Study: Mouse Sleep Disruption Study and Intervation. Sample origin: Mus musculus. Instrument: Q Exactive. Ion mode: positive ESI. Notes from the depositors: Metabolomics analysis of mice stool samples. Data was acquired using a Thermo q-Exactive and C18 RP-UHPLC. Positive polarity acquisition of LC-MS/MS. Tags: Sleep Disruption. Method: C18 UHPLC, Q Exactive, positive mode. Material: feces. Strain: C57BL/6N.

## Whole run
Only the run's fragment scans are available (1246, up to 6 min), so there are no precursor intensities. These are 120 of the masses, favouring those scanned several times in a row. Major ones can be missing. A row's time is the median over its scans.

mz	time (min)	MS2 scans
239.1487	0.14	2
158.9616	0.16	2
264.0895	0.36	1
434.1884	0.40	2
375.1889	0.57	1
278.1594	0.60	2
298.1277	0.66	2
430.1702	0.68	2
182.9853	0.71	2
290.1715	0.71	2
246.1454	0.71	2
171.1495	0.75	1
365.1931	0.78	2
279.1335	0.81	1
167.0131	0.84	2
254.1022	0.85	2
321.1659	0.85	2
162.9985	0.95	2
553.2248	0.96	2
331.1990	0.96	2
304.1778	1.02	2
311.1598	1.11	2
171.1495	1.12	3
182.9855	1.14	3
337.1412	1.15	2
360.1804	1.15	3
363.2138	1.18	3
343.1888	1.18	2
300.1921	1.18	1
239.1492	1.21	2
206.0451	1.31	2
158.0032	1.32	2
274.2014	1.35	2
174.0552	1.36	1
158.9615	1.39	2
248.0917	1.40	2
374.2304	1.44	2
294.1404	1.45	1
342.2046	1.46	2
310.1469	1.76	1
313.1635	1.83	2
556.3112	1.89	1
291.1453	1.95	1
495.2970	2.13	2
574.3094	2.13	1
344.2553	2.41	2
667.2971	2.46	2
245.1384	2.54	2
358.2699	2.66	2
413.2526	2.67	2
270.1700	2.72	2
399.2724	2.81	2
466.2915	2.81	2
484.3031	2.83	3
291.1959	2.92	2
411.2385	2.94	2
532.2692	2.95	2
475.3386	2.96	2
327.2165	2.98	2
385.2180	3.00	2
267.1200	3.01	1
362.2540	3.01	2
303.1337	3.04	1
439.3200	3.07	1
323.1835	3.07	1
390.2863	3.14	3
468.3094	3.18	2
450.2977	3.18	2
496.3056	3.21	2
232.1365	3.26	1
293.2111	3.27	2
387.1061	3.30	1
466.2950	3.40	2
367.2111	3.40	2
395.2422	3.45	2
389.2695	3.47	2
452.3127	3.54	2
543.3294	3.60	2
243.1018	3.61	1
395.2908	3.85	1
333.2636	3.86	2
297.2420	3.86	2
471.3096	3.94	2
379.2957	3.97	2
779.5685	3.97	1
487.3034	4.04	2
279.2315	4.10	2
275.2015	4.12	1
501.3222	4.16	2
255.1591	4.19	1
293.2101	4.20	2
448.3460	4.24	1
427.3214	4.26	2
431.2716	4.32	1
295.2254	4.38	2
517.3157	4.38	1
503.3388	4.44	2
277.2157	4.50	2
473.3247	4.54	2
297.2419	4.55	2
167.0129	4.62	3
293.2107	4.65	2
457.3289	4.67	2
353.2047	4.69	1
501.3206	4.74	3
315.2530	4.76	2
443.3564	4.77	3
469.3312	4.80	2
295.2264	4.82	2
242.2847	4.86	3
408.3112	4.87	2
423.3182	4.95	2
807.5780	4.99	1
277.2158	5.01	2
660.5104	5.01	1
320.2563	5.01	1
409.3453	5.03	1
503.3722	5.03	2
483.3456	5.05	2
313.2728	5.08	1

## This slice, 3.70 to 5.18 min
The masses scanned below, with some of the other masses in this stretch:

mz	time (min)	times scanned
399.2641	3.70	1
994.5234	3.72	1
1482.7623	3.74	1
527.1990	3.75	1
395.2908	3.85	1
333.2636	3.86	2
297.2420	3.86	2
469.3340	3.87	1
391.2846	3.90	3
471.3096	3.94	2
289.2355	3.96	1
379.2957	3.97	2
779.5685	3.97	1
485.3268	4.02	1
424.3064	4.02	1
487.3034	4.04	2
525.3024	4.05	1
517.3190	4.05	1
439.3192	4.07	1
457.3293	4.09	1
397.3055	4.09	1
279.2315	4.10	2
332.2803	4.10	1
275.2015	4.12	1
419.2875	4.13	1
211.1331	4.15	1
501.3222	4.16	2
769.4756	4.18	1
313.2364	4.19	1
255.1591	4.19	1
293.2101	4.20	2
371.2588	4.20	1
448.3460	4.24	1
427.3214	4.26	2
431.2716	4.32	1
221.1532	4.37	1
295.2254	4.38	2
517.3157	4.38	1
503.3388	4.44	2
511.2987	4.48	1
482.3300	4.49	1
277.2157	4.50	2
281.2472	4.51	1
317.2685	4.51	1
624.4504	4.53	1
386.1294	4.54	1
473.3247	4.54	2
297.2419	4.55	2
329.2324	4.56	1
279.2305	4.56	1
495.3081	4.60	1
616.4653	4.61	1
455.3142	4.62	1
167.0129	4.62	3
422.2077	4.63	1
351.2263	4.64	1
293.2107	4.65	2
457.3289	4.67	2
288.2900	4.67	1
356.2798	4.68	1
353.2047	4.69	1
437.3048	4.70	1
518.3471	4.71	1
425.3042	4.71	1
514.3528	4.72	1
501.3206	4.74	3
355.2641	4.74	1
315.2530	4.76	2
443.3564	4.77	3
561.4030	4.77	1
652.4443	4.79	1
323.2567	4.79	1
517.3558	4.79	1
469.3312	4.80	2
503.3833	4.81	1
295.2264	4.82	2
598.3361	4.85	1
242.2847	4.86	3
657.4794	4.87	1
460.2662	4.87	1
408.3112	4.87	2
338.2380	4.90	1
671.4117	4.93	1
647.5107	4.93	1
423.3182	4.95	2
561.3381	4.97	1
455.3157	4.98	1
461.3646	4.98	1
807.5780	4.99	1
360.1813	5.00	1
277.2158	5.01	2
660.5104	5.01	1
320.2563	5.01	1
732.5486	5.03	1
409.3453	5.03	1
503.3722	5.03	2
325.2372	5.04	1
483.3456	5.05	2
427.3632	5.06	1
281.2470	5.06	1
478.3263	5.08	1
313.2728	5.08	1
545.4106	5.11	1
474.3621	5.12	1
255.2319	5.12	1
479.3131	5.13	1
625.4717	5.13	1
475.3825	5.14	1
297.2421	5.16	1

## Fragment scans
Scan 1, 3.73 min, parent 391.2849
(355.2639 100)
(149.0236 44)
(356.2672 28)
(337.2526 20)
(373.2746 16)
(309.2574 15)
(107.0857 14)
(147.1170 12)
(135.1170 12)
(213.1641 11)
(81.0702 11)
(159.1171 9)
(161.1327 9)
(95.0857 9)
Likely 12-Ketolithocholic acid, CC(CCC(=O)O)C1CCC2C3CCC4CC(O)CCC4(C)C3CC(=O)C12C or a close isomer (C24H38O4, [M+H]+). Likely class: Steroids and steroid derivatives.
Peaks:
  m/z 81.0702 C6H9+
  m/z 95.0857 C7H11+
  m/z 107.0857 C8H11+
  m/z 135.1170 C10H15+
  m/z 147.1170 C11H15+
  m/z 149.0236 C8H5O3+
  m/z 159.1171 C12H15+
  m/z 161.1327 C12H17+
  m/z 213.1641 C16H21+
  m/z 309.2574 C23H33+
  m/z 337.2526 C24H33O+
  m/z 355.2639 C24H35O2+
  m/z 373.2746 C24H37O3+
Chance of each structure for C24H38O4 [M+H]+:
  12-Ketolithocholic acid, CC(CCC(=O)O)C1CCC2C3CCC4CC(O)CCC4(C)C3CC(=O)C12C (28%)
  3beta-Hydroxy-11-oxo-5beta-cholan-24-oic Acid, CC(CCC(=O)O)C1CCC2C3CCC4CC(O)CCC4(C)C3C(=O)CC12C (12%)
  3alpha,7beta-Dihydroxy-5beta-chol-22-en-24-oic Acid, CC(C=CC(=O)O)C1CCC2C3C(O)CC4CC(O)CCC4(C)C3CCC12C (6%)
  7beta-Hydroxy-12-oxo-5beta-cholan-24-oic Acid, CC(CCC(=O)O)C1CCC2C3C(O)CC4CCCCC4(C)C3CC(=O)C12C (5%)
  other (49%)

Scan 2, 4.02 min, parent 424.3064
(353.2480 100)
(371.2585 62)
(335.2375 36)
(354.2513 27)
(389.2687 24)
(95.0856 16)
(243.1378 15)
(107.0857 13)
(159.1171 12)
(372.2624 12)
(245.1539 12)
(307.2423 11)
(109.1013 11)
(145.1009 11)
Likely CC(CCC(=O)O)C1CCC2C3C(=O)C(O)C4CC(O)CCC4(C)C3CCC12C or a close isomer (C24H38O5, [M+NH4]+). Likely class: Steroids and steroid derivatives.
Peaks:
  m/z 95.0856 C7H11+
  m/z 107.0857 C8H11+
  m/z 109.1013 C8H13+
  m/z 145.1009 C11H13+
  m/z 159.1171 C12H15+
  m/z 307.2423 C23H31+
  m/z 335.2375 C24H31O+
  m/z 353.2480 C24H33O2+
  m/z 371.2585 C24H35O3+
  m/z 389.2687 C24H37O4+
Chance of each structure for C24H38O5 [M+NH4]+:
  CC(CCC(=O)O)C1CCC2C3C(=O)C(O)C4CC(O)CCC4(C)C3CCC12C (14%)
  other (86%)

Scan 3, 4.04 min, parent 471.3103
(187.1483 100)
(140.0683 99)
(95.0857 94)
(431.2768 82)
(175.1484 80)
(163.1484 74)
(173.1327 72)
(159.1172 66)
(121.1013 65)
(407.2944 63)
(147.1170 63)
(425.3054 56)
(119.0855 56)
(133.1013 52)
Likely formula C29H42O5 ([M+H]+, ion C29H43O5+).
Peaks:
  m/z 95.0857 C7H11+
  m/z 119.0855 C9H11+
  m/z 133.1013 C10H13+
  m/z 147.1170 C11H15+
  m/z 159.1172 C12H15+
  m/z 163.1484 C12H19+
  m/z 173.1327 C13H17+
  m/z 175.1484 C13H19+
  m/z 187.1483 C14H19+
  m/z 407.2944 C28H39O2+
  m/z 425.3054 C28H41O3+
  m/z 431.2768 C26H39O5+

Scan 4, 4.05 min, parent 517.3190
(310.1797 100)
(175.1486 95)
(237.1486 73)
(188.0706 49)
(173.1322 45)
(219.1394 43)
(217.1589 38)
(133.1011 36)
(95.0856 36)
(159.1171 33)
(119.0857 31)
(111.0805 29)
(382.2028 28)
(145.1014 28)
Best ion formula, uncertain: C30H45O7+.
Peaks:
  m/z 95.0856 C7H11+
  m/z 111.0805 C7H11O+
  m/z 119.0857 C9H11+
  m/z 133.1011 C10H13+
  m/z 145.1014 C11H13+
  m/z 159.1171 C12H15+
  m/z 173.1322 C13H17+
  m/z 175.1486 C13H19+
  m/z 217.1589 C15H21O+
  m/z 219.1394 C14H19O2+
  m/z 237.1486 C14H21O3+
  m/z 310.1797 C17H26O5+•

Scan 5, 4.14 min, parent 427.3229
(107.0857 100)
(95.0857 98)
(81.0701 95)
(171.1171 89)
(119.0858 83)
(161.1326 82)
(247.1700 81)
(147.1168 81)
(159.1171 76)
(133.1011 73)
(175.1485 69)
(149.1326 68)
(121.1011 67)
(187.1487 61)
Ion formula C28H43O3+; adduct and structure open. This scan alone may not settle the call.
Peaks:
  m/z 81.0701 C6H9+
  m/z 95.0857 C7H11+
  m/z 107.0857 C8H11+
  m/z 119.0858 C9H11+
  m/z 133.1011 C10H13+
  m/z 147.1168 C11H15+
  m/z 149.1326 C11H17+
  m/z 159.1171 C12H15+
  m/z 161.1326 C12H17+
  m/z 171.1171 C13H15+
  m/z 175.1485 C13H19+
  m/z 187.1487 C14H19+
  m/z 247.1700 C16H23O2+

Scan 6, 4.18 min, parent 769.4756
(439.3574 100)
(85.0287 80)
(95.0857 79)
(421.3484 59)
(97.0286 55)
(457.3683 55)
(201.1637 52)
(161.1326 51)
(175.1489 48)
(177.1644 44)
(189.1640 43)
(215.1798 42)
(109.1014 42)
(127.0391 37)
Fragments with one fitting formula: 161.1326 C12H17+, 109.1014 C8H13+, 95.0857 C7H11+, 85.0287 C4H5O2+.

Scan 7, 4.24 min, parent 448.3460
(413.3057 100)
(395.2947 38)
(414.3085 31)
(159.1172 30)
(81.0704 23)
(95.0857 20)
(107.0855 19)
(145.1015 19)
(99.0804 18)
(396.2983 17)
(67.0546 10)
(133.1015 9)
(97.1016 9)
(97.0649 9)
Tentatively CC(CCCC(C)C1CCC2C3C(O)CC4=CC(=O)CCC4(C)C3CCC12C)C(=O)O or a related isomer (C27H42O4, [M+NH4]+). Likely class: Steroids and steroid derivatives.
Peaks:
  m/z 67.0546 C5H7+
  m/z 81.0704 C6H9+
  m/z 95.0857 C7H11+
  m/z 97.0649 C6H9O+
  m/z 97.1016 C7H13+
  m/z 99.0804 C6H11O+
  m/z 107.0855 C8H11+
  m/z 133.1015 C10H13+
  m/z 145.1015 C11H13+
  m/z 159.1172 C12H15+
  m/z 395.2947 C27H39O2+
  m/z 413.3057 C27H41O3+
Chance of each structure for C27H42O4 [M+NH4]+:
  CC(CCCC(C)C1CCC2C3C(O)CC4=CC(=O)CCC4(C)C3CCC12C)C(=O)O (27%)
  other (73%)

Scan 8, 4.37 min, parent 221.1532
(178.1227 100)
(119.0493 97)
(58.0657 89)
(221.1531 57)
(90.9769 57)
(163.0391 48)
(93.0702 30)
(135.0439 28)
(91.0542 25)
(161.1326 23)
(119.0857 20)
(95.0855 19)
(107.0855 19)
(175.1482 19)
Ion formula C14H21O2+; adduct and structure open.
Peaks:
  m/z 91.0542 C7H7+
  m/z 93.0702 C7H9+
  m/z 95.0855 C7H11+
  m/z 107.0855 C8H11+
  m/z 119.0493 C8H7O+
  m/z 119.0857 C9H11+
  m/z 135.0439 C8H7O2+
  m/z 161.1326 C12H17+
  m/z 175.1482 C13H19+
  m/z 221.1531 precursor

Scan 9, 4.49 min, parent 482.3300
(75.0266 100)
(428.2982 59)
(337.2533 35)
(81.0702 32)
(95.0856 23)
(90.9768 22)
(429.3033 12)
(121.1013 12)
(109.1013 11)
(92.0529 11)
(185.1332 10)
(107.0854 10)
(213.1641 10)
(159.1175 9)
Likely formula C27H47NO4S ([M+H]+, ion C27H48NO4S+). Likely class: Steroids and steroid derivatives.
Peaks:
  m/z 75.0266 C3H7S+
  m/z 81.0702 C6H9+
  m/z 92.0529 C3H10NS+
  m/z 95.0856 C7H11+
  m/z 107.0854 C8H11+
  m/z 109.1013 C8H13+
  m/z 159.1175 C12H15+
  m/z 185.1332 C14H17+
  m/z 213.1641 C16H21+
  m/z 337.2533 C24H33O+
  m/z 428.2982 C27H42NOS+
Chance of each structure for C27H47NO4S [M+H]+:
  CSCCNC(=O)CCC(C)C1CCC2C3C(O)CC4CC(O)CCC4(C)C3CC(O)C12C (45%)
  CSCCNC(=O)CCC(C)C1CCC2C3C(O)C(O)C4CC(O)CCC4(C)C3CCC12C (14%)
  CSCCNC(=O)CCC(C)C1C(O)CC2C3C(O)CC4CC(O)CCC4(C)C3CCC21C (in silico) (3%)
  other (38%)

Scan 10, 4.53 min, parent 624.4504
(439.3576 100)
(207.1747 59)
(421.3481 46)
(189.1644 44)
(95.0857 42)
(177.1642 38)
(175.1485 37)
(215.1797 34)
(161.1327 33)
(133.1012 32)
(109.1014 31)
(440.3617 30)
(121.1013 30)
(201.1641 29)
Likely formula C35H58O8 ([M+NH4]+, ion C35H62NO8+). Likely class: Prenol lipids.
Peaks:
  m/z 95.0857 C7H11+
  m/z 109.1014 C8H13+
  m/z 133.1012 C10H13+
  m/z 161.1327 C12H17+
  m/z 175.1485 C13H19+
  m/z 177.1642 C13H21+
  m/z 189.1644 C14H21+
  m/z 201.1641 C15H21+
  m/z 207.1747 C14H23O+
  m/z 215.1797 C16H23+
Chance of each structure for C35H58O8 [M+NH4]+:
  CC1(C)CC2C3=CCC4C5(C)CCC(O)C(C)(CO)C5CCC4(C)C3(C)CCC2(C)C(OC2OCC(O)C(O)C2O)C1O (13%)
  CC1(C)CC2C3=CCC4C5(C)CCC(O)C(C)(CO)C5CCC4(C)C3(C)CCC2(C)C(O)C1OC1OCC(O)C(O)C1O (5%)
  other (82%)

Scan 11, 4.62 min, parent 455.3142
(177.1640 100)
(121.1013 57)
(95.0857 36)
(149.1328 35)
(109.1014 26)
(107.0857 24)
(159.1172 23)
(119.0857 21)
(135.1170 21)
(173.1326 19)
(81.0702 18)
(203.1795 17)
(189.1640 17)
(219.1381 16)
Ion formula C29H43O4+; adduct and structure open.
Peaks:
  m/z 81.0702 C6H9+
  m/z 95.0857 C7H11+
  m/z 107.0857 C8H11+
  m/z 109.1014 C8H13+
  m/z 119.0857 C9H11+
  m/z 135.1170 C10H15+
  m/z 149.1328 C11H17+
  m/z 159.1172 C12H15+
  m/z 173.1326 C13H17+
  m/z 177.1640 C13H21+
  m/z 189.1640 C14H21+
  m/z 203.1795 C15H23+
  m/z 219.1381 C14H19O2+

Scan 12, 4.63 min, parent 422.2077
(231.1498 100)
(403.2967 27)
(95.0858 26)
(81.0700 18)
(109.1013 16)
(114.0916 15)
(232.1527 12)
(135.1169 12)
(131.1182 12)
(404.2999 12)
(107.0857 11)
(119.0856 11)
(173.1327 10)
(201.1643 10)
Likely formula C24H27N3O4 ([M+H]+, ion C24H28N3O4+).
Peaks:
  m/z 81.0700 C6H9+
  m/z 95.0858 C7H11+
  m/z 107.0857 C8H11+
  m/z 109.1013 C8H13+
  m/z 114.0916 C6H12NO+
  m/z 119.0856 C9H11+
  m/z 131.1182 C6H15N2O+
  m/z 135.1169 C10H15+
  m/z 173.1327 C13H17+
  m/z 201.1643 C15H21+
  m/z 231.1498 C14H19N2O+

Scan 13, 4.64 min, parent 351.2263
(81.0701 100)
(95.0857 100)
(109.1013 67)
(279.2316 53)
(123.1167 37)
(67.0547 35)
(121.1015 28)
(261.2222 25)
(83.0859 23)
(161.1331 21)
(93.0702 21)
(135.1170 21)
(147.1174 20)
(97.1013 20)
Fragments with one fitting formula: 161.1331 C12H17+, 147.1174 C11H15+, 135.1170 C10H15+, 123.1167 C9H15+, 109.1013 C8H13+, 97.1013 C7H13+, 95.0857 C7H11+, 93.0702 C7H9+, 83.0859 C6H11+, 81.0701 C6H9+, 67.0547 C5H7+. Tentative formulas, best first: C19H31N2O4+ 0.20.

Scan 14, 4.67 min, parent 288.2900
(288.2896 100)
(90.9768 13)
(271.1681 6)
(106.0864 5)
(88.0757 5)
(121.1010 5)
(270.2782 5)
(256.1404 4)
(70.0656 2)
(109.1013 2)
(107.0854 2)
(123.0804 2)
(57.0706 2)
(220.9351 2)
Best ion formula, uncertain: C17H38NO2+.
Peaks:
  m/z 57.0706 C4H9+
  m/z 70.0656 C4H8N+
  m/z 88.0757 C4H10NO+
  m/z 106.0864 C4H12NO2+
  m/z 107.0854 C8H11+
  m/z 109.1013 C8H13+
  m/z 270.2782 C17H36NO+
  m/z 288.2896 precursor
Chance of each structure for C17H34O2 [M+NH4]+:
  Methyl hexadecanoate, CCCCCCCCCCCCCCCC(=O)OC (26%)
  FA 17:0, CCCCCCCCCCCCCCCCC(=O)O (11%)
  other (63%)

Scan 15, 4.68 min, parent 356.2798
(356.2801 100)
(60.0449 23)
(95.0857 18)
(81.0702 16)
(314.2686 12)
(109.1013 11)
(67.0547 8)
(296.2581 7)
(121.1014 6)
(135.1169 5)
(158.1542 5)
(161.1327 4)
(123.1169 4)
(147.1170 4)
Ion formula C20H38NO4+; adduct and structure open.
Peaks:
  m/z 60.0449 C2H6NO+
  m/z 67.0547 C5H7+
  m/z 81.0702 C6H9+
  m/z 95.0857 C7H11+
  m/z 109.1013 C8H13+
  m/z 123.1169 C9H15+
  m/z 135.1169 C10H15+
  m/z 147.1170 C11H15+
  m/z 158.1542 C9H20NO+
  m/z 161.1327 C12H17+
  m/z 296.2581 C18H34NO2+
  m/z 314.2686 C18H36NO3+
  m/z 356.2801 precursor

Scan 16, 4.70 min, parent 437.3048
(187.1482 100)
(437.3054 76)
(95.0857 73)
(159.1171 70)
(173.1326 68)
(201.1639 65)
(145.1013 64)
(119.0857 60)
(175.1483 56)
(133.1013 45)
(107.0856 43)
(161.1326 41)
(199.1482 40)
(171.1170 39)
Ion formula C29H41O3+; adduct and structure open.
Peaks:
  m/z 95.0857 C7H11+
  m/z 107.0856 C8H11+
  m/z 119.0857 C9H11+
  m/z 133.1013 C10H13+
  m/z 145.1013 C11H13+
  m/z 159.1171 C12H15+
  m/z 161.1326 C12H17+
  m/z 171.1170 C13H15+
  m/z 173.1326 C13H17+
  m/z 175.1483 C13H19+
  m/z 187.1482 C14H19+
  m/z 199.1482 C15H19+
  m/z 201.1639 C15H21+
  m/z 437.3054 precursor

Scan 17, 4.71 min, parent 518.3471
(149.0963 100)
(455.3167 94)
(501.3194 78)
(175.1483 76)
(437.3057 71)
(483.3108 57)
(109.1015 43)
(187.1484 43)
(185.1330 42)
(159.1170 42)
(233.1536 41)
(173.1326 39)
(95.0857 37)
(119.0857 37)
Likely formula C30H44O6 ([M+NH4]+, ion C30H48NO6+).
Peaks:
  m/z 95.0857 C7H11+
  m/z 109.1015 C8H13+
  m/z 119.0857 C9H11+
  m/z 149.0963 C10H13O+
  m/z 159.1170 C12H15+
  m/z 173.1326 C13H17+
  m/z 175.1483 C13H19+
  m/z 185.1330 C14H17+
  m/z 187.1484 C14H19+
  m/z 233.1536 C15H21O2+
  m/z 437.3057 C29H41O3+
  m/z 455.3167 C29H43O4+
  m/z 483.3108 C30H43O5+
  m/z 501.3194 C30H45O6+

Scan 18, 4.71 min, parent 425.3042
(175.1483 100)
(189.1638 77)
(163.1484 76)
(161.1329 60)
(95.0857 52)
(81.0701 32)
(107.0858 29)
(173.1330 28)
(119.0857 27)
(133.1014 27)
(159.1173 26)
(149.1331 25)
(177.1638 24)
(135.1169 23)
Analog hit: a known compound | CC(=CCCC(C)C1CCC2(C)C3=CCC4C(C)(C)C(=O)CCC4(C)C3CCC12C)C(=O)O | [M+H]+ | delta -30.0470 | -C2H6. That gives C28H40O3 ([M+H]+). The link is tentative.
Peaks:
  m/z 81.0701 C6H9+
  m/z 95.0857 C7H11+
  m/z 107.0858 C8H11+
  m/z 119.0857 C9H11+
  m/z 133.1014 C10H13+
  m/z 135.1169 C10H15+
  m/z 149.1331 C11H17+
  m/z 159.1173 C12H15+
  m/z 161.1329 C12H17+
  m/z 163.1484 C12H19+
  m/z 173.1330 C13H17+
  m/z 175.1483 C13H19+
  m/z 189.1638 C14H21+

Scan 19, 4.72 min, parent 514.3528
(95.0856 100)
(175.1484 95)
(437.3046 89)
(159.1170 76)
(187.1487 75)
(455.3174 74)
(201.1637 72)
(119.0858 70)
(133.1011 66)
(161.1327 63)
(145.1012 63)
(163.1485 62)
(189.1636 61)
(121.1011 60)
Tentative formulas, best first: C31H48NO5+ 0.63. Under C31H48NO5+: assigned product ions: 455.3174 C29H43O4+, 437.3046 C29H41O3+, 201.1637 C15H21+, 189.1636 C14H21+, 187.1487 C14H19+, 175.1484 C13H19+, 163.1485 C12H19+, 161.1327 C12H17+, 159.1170 C12H15+, 145.1012 C11H13+, 133.1011 C10H13+, 119.0858 C9H11+, 95.0856 C7H11+.

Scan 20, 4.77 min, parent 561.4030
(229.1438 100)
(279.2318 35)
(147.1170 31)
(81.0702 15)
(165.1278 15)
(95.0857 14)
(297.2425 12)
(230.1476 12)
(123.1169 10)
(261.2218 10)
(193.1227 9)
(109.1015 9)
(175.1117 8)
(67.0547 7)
Likely formula C30H56O9 ([M+H]+, ion C30H57O9+).
Peaks:
  m/z 67.0547 C5H7+
  m/z 81.0702 C6H9+
  m/z 95.0857 C7H11+
  m/z 109.1015 C8H13+
  m/z 123.1169 C9H15+
  m/z 147.1170 C11H15+
  m/z 165.1278 C11H17O+
  m/z 175.1117 C12H15O+
  m/z 193.1227 C12H17O2+
  m/z 229.1438 C12H21O4+
  m/z 261.2218 C18H29O+
  m/z 279.2318 C18H31O2+
  m/z 297.2425 C18H33O3+

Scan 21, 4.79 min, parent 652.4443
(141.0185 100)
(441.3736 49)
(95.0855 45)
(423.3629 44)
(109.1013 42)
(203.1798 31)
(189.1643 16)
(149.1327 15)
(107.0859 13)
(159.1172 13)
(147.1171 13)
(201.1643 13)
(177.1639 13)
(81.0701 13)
Likely formula C36H58O9 ([M+NH4]+, ion C36H62NO9+).
Peaks:
  m/z 81.0701 C6H9+
  m/z 95.0855 C7H11+
  m/z 107.0859 C8H11+
  m/z 109.1013 C8H13+
  m/z 141.0185 C6H5O4+
  m/z 147.1171 C11H15+
  m/z 149.1327 C11H17+
  m/z 159.1172 C12H15+
  m/z 177.1639 C13H21+
  m/z 189.1643 C14H21+
  m/z 201.1643 C15H21+
  m/z 203.1798 C15H23+
  m/z 423.3629 C30H47O+
  m/z 441.3736 C30H49O2+

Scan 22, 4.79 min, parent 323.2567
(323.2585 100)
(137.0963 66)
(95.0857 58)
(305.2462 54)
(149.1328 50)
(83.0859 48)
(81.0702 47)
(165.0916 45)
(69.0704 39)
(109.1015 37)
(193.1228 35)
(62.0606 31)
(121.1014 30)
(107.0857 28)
Ion formula C20H35O3+; adduct and structure open.
Peaks:
  m/z 69.0704 C5H9+
  m/z 81.0702 C6H9+
  m/z 83.0859 C6H11+
  m/z 95.0857 C7H11+
  m/z 107.0857 C8H11+
  m/z 109.1015 C8H13+
  m/z 137.0963 C9H13O+
  m/z 149.1328 C11H17+
  m/z 165.0916 C10H13O2+
  m/z 193.1228 C12H17O2+
  m/z 305.2462 C20H33O2+
  m/z 323.2585 precursor

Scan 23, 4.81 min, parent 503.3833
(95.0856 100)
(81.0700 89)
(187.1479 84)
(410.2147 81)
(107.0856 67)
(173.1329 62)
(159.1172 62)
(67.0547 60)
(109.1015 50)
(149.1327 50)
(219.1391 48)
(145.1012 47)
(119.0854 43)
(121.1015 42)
Fragments with one fitting formula: 173.1329 C13H17+, 159.1172 C12H15+, 149.1327 C11H17+, 145.1012 C11H13+, 119.0854 C9H11+, 109.1015 C8H13+, 107.0856 C8H11+, 95.0856 C7H11+, 81.0700 C6H9+, 67.0547 C5H7+. Tentative formulas, best first: C30H51N2O4+ 0.27.

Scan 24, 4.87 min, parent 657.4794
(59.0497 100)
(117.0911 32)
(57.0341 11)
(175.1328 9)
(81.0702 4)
PPG (11), CC(O)COC(C)COC(C)COC(C)COC(C)COC(C)COC(C)COC(C)COC(C)COC(C)COC(C)CO; C33H68O12, [M+H]+. No standard was run. Likely class: Organooxygen compounds.
Peaks:
  m/z 57.0341 C3H5O+
  m/z 59.0497 C3H7O+
  m/z 81.0702 C6H9+
  m/z 117.0911 C6H13O2+
  m/z 175.1328 C9H19O3+
Chance of each structure for C33H68O12 [M+H]+:
  PPG (11), CC(O)COC(C)COC(C)COC(C)COC(C)COC(C)COC(C)COC(C)COC(C)COC(C)COC(C)CO (91%)
  other (9%)

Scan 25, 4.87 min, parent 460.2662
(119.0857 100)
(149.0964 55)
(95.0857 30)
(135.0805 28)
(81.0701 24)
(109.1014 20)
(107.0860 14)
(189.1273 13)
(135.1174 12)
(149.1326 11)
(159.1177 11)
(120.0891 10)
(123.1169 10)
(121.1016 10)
Best ion formula, uncertain: C26H38NO6+.
Peaks:
  m/z 81.0701 C6H9+
  m/z 95.0857 C7H11+
  m/z 107.0860 C8H11+
  m/z 109.1014 C8H13+
  m/z 119.0857 C9H11+
  m/z 123.1169 C9H15+
  m/z 135.0805 C9H11O+
  m/z 135.1174 C10H15+
  m/z 149.0964 C10H13O+
  m/z 149.1326 C11H17+
  m/z 159.1177 C12H15+
  m/z 189.1273 C13H17O+

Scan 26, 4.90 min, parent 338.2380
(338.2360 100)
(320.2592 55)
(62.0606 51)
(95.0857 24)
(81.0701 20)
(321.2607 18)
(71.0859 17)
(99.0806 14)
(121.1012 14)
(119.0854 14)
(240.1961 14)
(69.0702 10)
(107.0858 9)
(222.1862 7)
Fragments with one fitting formula: 119.0854 C9H11+, 107.0858 C8H11+, 95.0857 C7H11+, 81.0701 C6H9+, 71.0859 C5H11+, 69.0702 C5H9+, 62.0606 C2H8NO+.

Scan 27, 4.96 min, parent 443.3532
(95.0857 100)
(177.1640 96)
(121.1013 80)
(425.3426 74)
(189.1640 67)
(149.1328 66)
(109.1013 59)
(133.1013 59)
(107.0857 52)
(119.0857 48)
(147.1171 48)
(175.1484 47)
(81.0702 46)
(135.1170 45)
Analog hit: Soyaspongenol C | CC1(C)C=CC2(C)CCC3(C)C(=CCC4C5(C)CCC(O)C(C)(CO)C5CCC43C)C2C1 | [M+H]+ | delta +1.9793 | +O -CH2. Ion C29H47O3+, neutral C29H46O3. Treat the relationship as a lead only.
Peaks:
  m/z 81.0702 C6H9+
  m/z 95.0857 C7H11+
  m/z 107.0857 C8H11+
  m/z 109.1013 C8H13+
  m/z 119.0857 C9H11+
  m/z 133.1013 C10H13+
  m/z 135.1170 C10H15+
  m/z 147.1171 C11H15+
  m/z 149.1328 C11H17+
  m/z 175.1484 C13H19+
  m/z 177.1640 C13H21+
  m/z 189.1640 C14H21+
  m/z 425.3426 C29H45O2+

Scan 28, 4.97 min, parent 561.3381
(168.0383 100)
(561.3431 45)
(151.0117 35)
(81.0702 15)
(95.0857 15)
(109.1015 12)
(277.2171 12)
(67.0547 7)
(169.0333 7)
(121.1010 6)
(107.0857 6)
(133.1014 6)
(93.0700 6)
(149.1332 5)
Fragments with one fitting formula: 149.1332 C11H17+, 133.1014 C10H13+, 109.1015 C8H13+, 107.0857 C8H11+, 95.0857 C7H11+, 93.0700 C7H9+, 81.0702 C6H9+, 67.0547 C5H7+.

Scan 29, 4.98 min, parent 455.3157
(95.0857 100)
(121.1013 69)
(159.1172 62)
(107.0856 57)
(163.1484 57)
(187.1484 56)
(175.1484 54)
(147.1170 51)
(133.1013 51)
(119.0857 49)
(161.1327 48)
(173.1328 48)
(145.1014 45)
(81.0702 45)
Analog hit: terpestacin | CC1=CCC2(C)C(=O)C(O)=C(C(C)CO)C2CC=C(C)C(O)CCC(C)=CCC1 | [M+H-H2O]+ | delta +70.0419 | +C4H6O. That gives C29H43O4+. The link is tentative.
Peaks:
  m/z 81.0702 C6H9+
  m/z 95.0857 C7H11+
  m/z 107.0856 C8H11+
  m/z 119.0857 C9H11+
  m/z 133.1013 C10H13+
  m/z 145.1014 C11H13+
  m/z 147.1170 C11H15+
  m/z 159.1172 C12H15+
  m/z 161.1327 C12H17+
  m/z 163.1484 C12H19+
  m/z 173.1328 C13H17+
  m/z 187.1484 C14H19+

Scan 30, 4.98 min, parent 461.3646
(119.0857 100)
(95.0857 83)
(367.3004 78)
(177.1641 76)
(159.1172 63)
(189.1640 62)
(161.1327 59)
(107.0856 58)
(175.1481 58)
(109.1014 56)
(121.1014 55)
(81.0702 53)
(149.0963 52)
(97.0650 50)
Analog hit: Panaxatriol | CC1(C)CCCC(C)(C2CCC3(C)C2C(O)CC2C4(C)CCC(O)C(C)(C)C4C(O)CC23C)O1 | [M+H-H2O]+ | delta +1.9793 | +O -CH2. That gives C29H49O4+. The formula is firmer than the structure.
Peaks:
  m/z 81.0702 C6H9+
  m/z 95.0857 C7H11+
  m/z 97.0650 C6H9O+
  m/z 107.0856 C8H11+
  m/z 109.1014 C8H13+
  m/z 119.0857 C9H11+
  m/z 149.0963 C10H13O+
  m/z 159.1172 C12H15+
  m/z 161.1327 C12H17+
  m/z 175.1481 C13H19+
  m/z 177.1641 C13H21+
  m/z 189.1640 C14H21+

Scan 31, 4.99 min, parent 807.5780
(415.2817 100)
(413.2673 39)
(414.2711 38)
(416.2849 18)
Ion formula C48H80NaO8+; adduct and structure open. Likely class: Steroids and steroid derivatives.
Peaks:
  m/z 415.2817 C24H40NaO4+

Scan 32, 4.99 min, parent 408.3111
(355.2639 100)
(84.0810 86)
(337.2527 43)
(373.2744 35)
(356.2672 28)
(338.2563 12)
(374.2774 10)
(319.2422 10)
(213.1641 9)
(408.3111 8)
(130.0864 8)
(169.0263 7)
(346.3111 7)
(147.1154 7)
Ion formula C24H42NO4+; adduct and structure open. Likely class: Steroids and steroid derivatives.
Peaks:
  m/z 213.1641 C16H21+
  m/z 319.2422 C24H31+
  m/z 337.2527 C24H33O+
  m/z 346.3111 C23H40NO+
  m/z 355.2639 C24H35O2+
  m/z 373.2744 C24H37O3+
  m/z 408.3111 precursor

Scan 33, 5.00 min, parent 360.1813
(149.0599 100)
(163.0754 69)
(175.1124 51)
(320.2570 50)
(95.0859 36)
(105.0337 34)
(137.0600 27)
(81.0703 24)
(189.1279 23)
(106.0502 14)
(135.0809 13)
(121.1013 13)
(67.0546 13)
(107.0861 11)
Likely formula C20H22O5 ([M+NH4]+, ion C20H26NO5+).
Peaks:
  m/z 67.0546 C5H7+
  m/z 81.0703 C6H9+
  m/z 95.0859 C7H11+
  m/z 105.0337 C7H5O+
  m/z 107.0861 C8H11+
  m/z 135.0809 C9H11O+
  m/z 137.0600 C8H9O2+
  m/z 149.0599 C9H9O2+
  m/z 163.0754 C10H11O2+
  m/z 175.1124 C12H15O+
  m/z 189.1279 C13H17O+

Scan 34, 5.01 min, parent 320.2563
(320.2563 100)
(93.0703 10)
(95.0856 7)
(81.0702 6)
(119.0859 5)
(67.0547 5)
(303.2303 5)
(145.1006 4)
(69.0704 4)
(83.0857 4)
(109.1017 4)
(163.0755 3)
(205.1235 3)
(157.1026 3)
Losses from the precursor: NH3 to 303.2303. Fragments with one fitting formula: 119.0859 C9H11+, 109.1017 C8H13+, 95.0856 C7H11+, 93.0703 C7H9+, 83.0857 C6H11+, 81.0702 C6H9+, 69.0704 C5H9+, 67.0547 C5H7+. Tentative formulas, best first: C15H34N3O4+ 0.11; C18H35NNaO2+ 0.09.

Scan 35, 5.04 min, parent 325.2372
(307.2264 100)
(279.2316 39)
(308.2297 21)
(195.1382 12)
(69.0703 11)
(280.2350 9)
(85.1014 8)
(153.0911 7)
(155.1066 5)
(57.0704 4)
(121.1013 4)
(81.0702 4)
Likely formula C19H32O4 ([M+H]+, ion C19H33O4+).
Peaks:
  m/z 57.0704 C4H9+
  m/z 69.0703 C5H9+
  m/z 81.0702 C6H9+
  m/z 85.1014 C6H13+
  m/z 153.0911 C9H13O2+
  m/z 155.1066 C9H15O2+
  m/z 195.1382 C12H19O2+
  m/z 279.2316 C18H31O2+
  m/z 307.2264 C19H31O3+

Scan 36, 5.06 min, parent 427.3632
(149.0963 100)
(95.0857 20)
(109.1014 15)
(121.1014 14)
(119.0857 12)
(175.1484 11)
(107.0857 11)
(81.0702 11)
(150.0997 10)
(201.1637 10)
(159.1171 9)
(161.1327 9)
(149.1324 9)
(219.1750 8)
C23H47N4O3+ fits the precursor's mass; [M+H]+ of C23H46N4O3. Structure not assigned.
Peaks:
  m/z 81.0702 C6H9+
  m/z 95.0857 C7H11+
  m/z 107.0857 C8H11+
  m/z 109.1014 C8H13+
  m/z 119.0857 C9H11+
  m/z 149.0963 C10H13O+
  m/z 149.1324 C11H17+
  m/z 159.1171 C12H15+
  m/z 161.1327 C12H17+
  m/z 175.1484 C13H19+
  m/z 201.1637 C15H21+
  m/z 219.1750 C15H23O+

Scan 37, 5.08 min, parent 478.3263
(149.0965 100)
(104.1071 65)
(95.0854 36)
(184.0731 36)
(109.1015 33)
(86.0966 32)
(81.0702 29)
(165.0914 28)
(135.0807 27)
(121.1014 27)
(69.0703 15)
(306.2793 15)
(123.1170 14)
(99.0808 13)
Fragments with one fitting formula: 123.1170 C9H15+, 109.1015 C8H13+, 104.1071 C5H14NO+, 95.0854 C7H11+, 86.0966 C5H12N+, 81.0702 C6H9+, 69.0703 C5H9+. Tentative formulas, best first: C24H49NO6P+ 0.11.

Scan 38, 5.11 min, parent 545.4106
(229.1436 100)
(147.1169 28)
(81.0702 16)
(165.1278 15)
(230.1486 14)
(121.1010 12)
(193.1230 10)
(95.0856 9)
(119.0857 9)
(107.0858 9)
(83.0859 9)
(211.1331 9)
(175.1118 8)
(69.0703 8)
Fragments with one fitting formula: 147.1169 C11H15+, 119.0857 C9H11+, 107.0858 C8H11+, 95.0856 C7H11+, 83.0859 C6H11+, 81.0702 C6H9+, 69.0703 C5H9+.

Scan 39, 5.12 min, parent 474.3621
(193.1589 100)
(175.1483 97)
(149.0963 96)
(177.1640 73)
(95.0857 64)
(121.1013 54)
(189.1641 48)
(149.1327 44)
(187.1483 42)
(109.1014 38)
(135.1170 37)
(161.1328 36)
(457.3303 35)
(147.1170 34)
Fragments with one fitting formula: 161.1328 C12H17+, 149.1327 C11H17+, 147.1170 C11H15+, 135.1170 C10H15+, 109.1014 C8H13+, 95.0857 C7H11+. Tentative formulas, best first: C26H52NO4S+ 0.47.

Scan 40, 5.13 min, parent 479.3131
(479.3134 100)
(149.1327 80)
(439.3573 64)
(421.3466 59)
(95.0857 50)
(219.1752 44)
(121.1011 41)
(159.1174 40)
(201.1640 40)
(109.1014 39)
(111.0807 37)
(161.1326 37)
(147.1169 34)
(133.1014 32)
Ion formula C29H44NaO4+; adduct and structure open. Another ion of the same compound would help confirm this.
Peaks:
  m/z 95.0857 C7H11+
  m/z 109.1014 C8H13+
  m/z 111.0807 C7H11O+
  m/z 133.1014 C10H13+
  m/z 147.1169 C11H15+
  m/z 149.1327 C11H17+
  m/z 159.1174 C12H15+
  m/z 161.1326 C12H17+
  m/z 201.1640 C15H21+
  m/z 219.1752 C15H23O+
  m/z 479.3134 precursor

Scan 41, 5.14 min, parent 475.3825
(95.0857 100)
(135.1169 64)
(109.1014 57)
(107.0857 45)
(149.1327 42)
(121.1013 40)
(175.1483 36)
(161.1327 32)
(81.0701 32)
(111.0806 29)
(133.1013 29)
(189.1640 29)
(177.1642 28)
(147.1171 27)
Ion formula C30H51O4+; adduct and structure open. Likely class: Prenol lipids.
Peaks:
  m/z 81.0701 C6H9+
  m/z 95.0857 C7H11+
  m/z 107.0857 C8H11+
  m/z 109.1014 C8H13+
  m/z 111.0806 C7H11O+
  m/z 133.1013 C10H13+
  m/z 135.1169 C10H15+
  m/z 147.1171 C11H15+
  m/z 149.1327 C11H17+
  m/z 161.1327 C12H17+
  m/z 175.1483 C13H19+
  m/z 177.1642 C13H21+
  m/z 189.1640 C14H21+

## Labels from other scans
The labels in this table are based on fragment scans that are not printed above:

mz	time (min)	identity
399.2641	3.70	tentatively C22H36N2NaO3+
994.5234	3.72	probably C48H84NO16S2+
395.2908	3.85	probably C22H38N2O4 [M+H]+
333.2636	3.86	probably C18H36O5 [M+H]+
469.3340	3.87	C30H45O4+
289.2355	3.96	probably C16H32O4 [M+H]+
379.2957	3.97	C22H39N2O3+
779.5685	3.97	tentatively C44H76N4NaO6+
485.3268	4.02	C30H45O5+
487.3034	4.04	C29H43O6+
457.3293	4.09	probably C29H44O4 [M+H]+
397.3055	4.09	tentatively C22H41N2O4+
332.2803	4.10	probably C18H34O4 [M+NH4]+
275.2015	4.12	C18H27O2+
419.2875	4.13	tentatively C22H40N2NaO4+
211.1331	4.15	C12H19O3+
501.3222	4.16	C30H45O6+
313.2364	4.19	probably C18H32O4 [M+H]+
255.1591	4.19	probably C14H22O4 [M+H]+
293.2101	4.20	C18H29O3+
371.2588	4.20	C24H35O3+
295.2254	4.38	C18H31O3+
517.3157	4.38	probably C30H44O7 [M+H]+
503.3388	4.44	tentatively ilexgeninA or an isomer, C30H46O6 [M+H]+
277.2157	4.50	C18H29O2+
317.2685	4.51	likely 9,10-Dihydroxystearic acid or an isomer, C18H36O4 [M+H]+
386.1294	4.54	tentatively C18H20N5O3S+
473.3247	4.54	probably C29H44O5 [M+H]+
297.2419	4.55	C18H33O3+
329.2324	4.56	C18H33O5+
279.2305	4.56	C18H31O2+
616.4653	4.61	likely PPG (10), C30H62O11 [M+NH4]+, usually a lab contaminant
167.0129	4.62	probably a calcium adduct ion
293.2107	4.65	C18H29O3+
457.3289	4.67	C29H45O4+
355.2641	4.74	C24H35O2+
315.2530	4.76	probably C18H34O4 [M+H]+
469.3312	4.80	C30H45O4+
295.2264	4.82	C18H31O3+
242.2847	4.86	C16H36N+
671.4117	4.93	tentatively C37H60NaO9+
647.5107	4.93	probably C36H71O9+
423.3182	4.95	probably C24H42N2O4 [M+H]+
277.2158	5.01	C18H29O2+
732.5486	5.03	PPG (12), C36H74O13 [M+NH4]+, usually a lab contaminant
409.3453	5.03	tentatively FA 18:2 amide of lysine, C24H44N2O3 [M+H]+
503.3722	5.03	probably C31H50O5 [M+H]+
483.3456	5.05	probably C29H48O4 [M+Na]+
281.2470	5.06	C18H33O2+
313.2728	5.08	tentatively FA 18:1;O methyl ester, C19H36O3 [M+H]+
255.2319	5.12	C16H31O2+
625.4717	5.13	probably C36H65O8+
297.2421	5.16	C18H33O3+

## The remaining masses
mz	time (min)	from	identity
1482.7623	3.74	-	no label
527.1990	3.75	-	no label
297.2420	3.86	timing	probably [M+H-2H2O]+ of the molecule that gives 333.2636 (C18H36O5)
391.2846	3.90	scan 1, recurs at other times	likely 12-Ketolithocholic acid or an isomer, C24H38O4 [M+H]+ (perhaps background, or a peak's tail)
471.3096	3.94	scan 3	probably C29H42O5 [M+H]+
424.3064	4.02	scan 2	likely CC(CCC(=O)O)C1CCC2C3C(=O)C(O)C4CC(O)CCC4(C)C3CCC12C or an isomer, C24H38O5 [M+NH4]+
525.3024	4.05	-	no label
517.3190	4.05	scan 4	tentatively C30H45O7+
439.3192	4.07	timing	probably [M+H-H2O]+ of the molecule that gives 457.3293 (C29H44O4)
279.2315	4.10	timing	probably [M+H-2H2O]+ of the molecule that gives 332.2803 (C18H34O4)
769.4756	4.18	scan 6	no label
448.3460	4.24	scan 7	tentatively CC(CCCC(C)C1CCC2C3C(O)CC4=CC(=O)CCC4(C)C3CCC12C)C(=O)O or an isomer, C27H42O4 [M+NH4]+
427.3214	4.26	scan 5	probably C28H43O3+
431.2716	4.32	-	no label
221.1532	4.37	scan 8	C14H21O2+
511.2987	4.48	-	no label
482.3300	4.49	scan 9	probably C27H47NO4S [M+H]+
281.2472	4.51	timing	probably [M+H-2H2O]+ of the molecule that gives 317.2685 (likely 9,10-Dihydroxystearic acid or an isomer)
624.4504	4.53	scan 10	probably C35H58O8 [M+NH4]+
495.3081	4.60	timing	probably [M+Na]+ of the molecule that gives 473.3247 (C29H44O5)
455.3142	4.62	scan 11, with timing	probably [M+H-H2O]+ of the molecule that gives 473.3247 (C29H44O5)
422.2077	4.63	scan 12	probably C24H27N3O4 [M+H]+
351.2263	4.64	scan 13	no label
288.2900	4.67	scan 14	tentatively C17H38NO2+
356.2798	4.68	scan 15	C20H38NO4+
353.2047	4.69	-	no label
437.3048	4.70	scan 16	C29H41O3+
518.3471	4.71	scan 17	probably C30H44O6 [M+NH4]+
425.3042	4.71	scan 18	probably C28H40O3 [M+H]+
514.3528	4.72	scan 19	no label
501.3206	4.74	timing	probably [M+H]+ of the molecule that gives 518.3471 (C30H44O6)
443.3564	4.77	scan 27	probably C29H46O3 [M+H]+
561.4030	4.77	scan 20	probably C30H56O9 [M+H]+
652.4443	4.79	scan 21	probably C36H58O9 [M+NH4]+
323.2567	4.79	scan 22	C20H35O3+
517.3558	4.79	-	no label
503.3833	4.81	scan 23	no label
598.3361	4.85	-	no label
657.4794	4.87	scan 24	PPG (11), C33H68O12 [M+H]+, usually a lab contaminant
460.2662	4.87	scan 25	tentatively C26H38NO6+
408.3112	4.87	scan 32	C24H42NO4+
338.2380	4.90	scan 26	no label
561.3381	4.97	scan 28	no label
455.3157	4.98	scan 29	C29H43O4+
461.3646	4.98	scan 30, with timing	probably [M+H]+ of the molecule that gives 483.3456 (C29H48O4)
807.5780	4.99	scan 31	C48H80NaO8+
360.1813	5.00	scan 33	probably C20H22O5 [M+NH4]+
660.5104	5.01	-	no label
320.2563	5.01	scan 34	no label
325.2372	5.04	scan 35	probably C19H32O4 [M+H]+
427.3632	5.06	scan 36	probably C23H46N4O3 [M+H]+
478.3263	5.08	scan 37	no label
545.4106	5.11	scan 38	no label
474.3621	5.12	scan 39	no label
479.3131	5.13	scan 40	probably C29H44NaO4+
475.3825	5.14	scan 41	C30H51O4+

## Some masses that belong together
- At 3.86 min, 2 masses probably come from one molecule, C18H36O5: 333.2636 [M+H]+ and 297.2420 [M+H-2H2O]+.
- At 4.09 min, 2 masses probably come from one molecule, C29H44O4: 457.3293 [M+H]+ and 439.3192 [M+H-H2O]+.
- At 4.10 min, 2 masses probably come from one molecule, C18H34O4: 332.2803 [M+NH4]+ and 279.2315 [M+H-2H2O]+.
- At 4.51 min, 2 masses probably come from one molecule, likely 9,10-Dihydroxystearic acid or an isomer (C18H36O4): 317.2685 [M+H]+ and 281.2472 [M+H-2H2O]+.
- At 4.54 min, 3 masses probably come from one molecule, C29H44O5: 473.3247 [M+H]+, 495.3081 [M+Na]+ and 455.3142 [M+H-H2O]+.
- At 4.71 min, 2 masses probably come from one molecule, C30H44O6: 518.3471 [M+NH4]+ and 501.3206 [M+H]+.
- At 5.05 min, 2 masses probably come from one molecule, C29H48O4: 483.3456 [M+Na]+ and 461.3646 [M+H]+.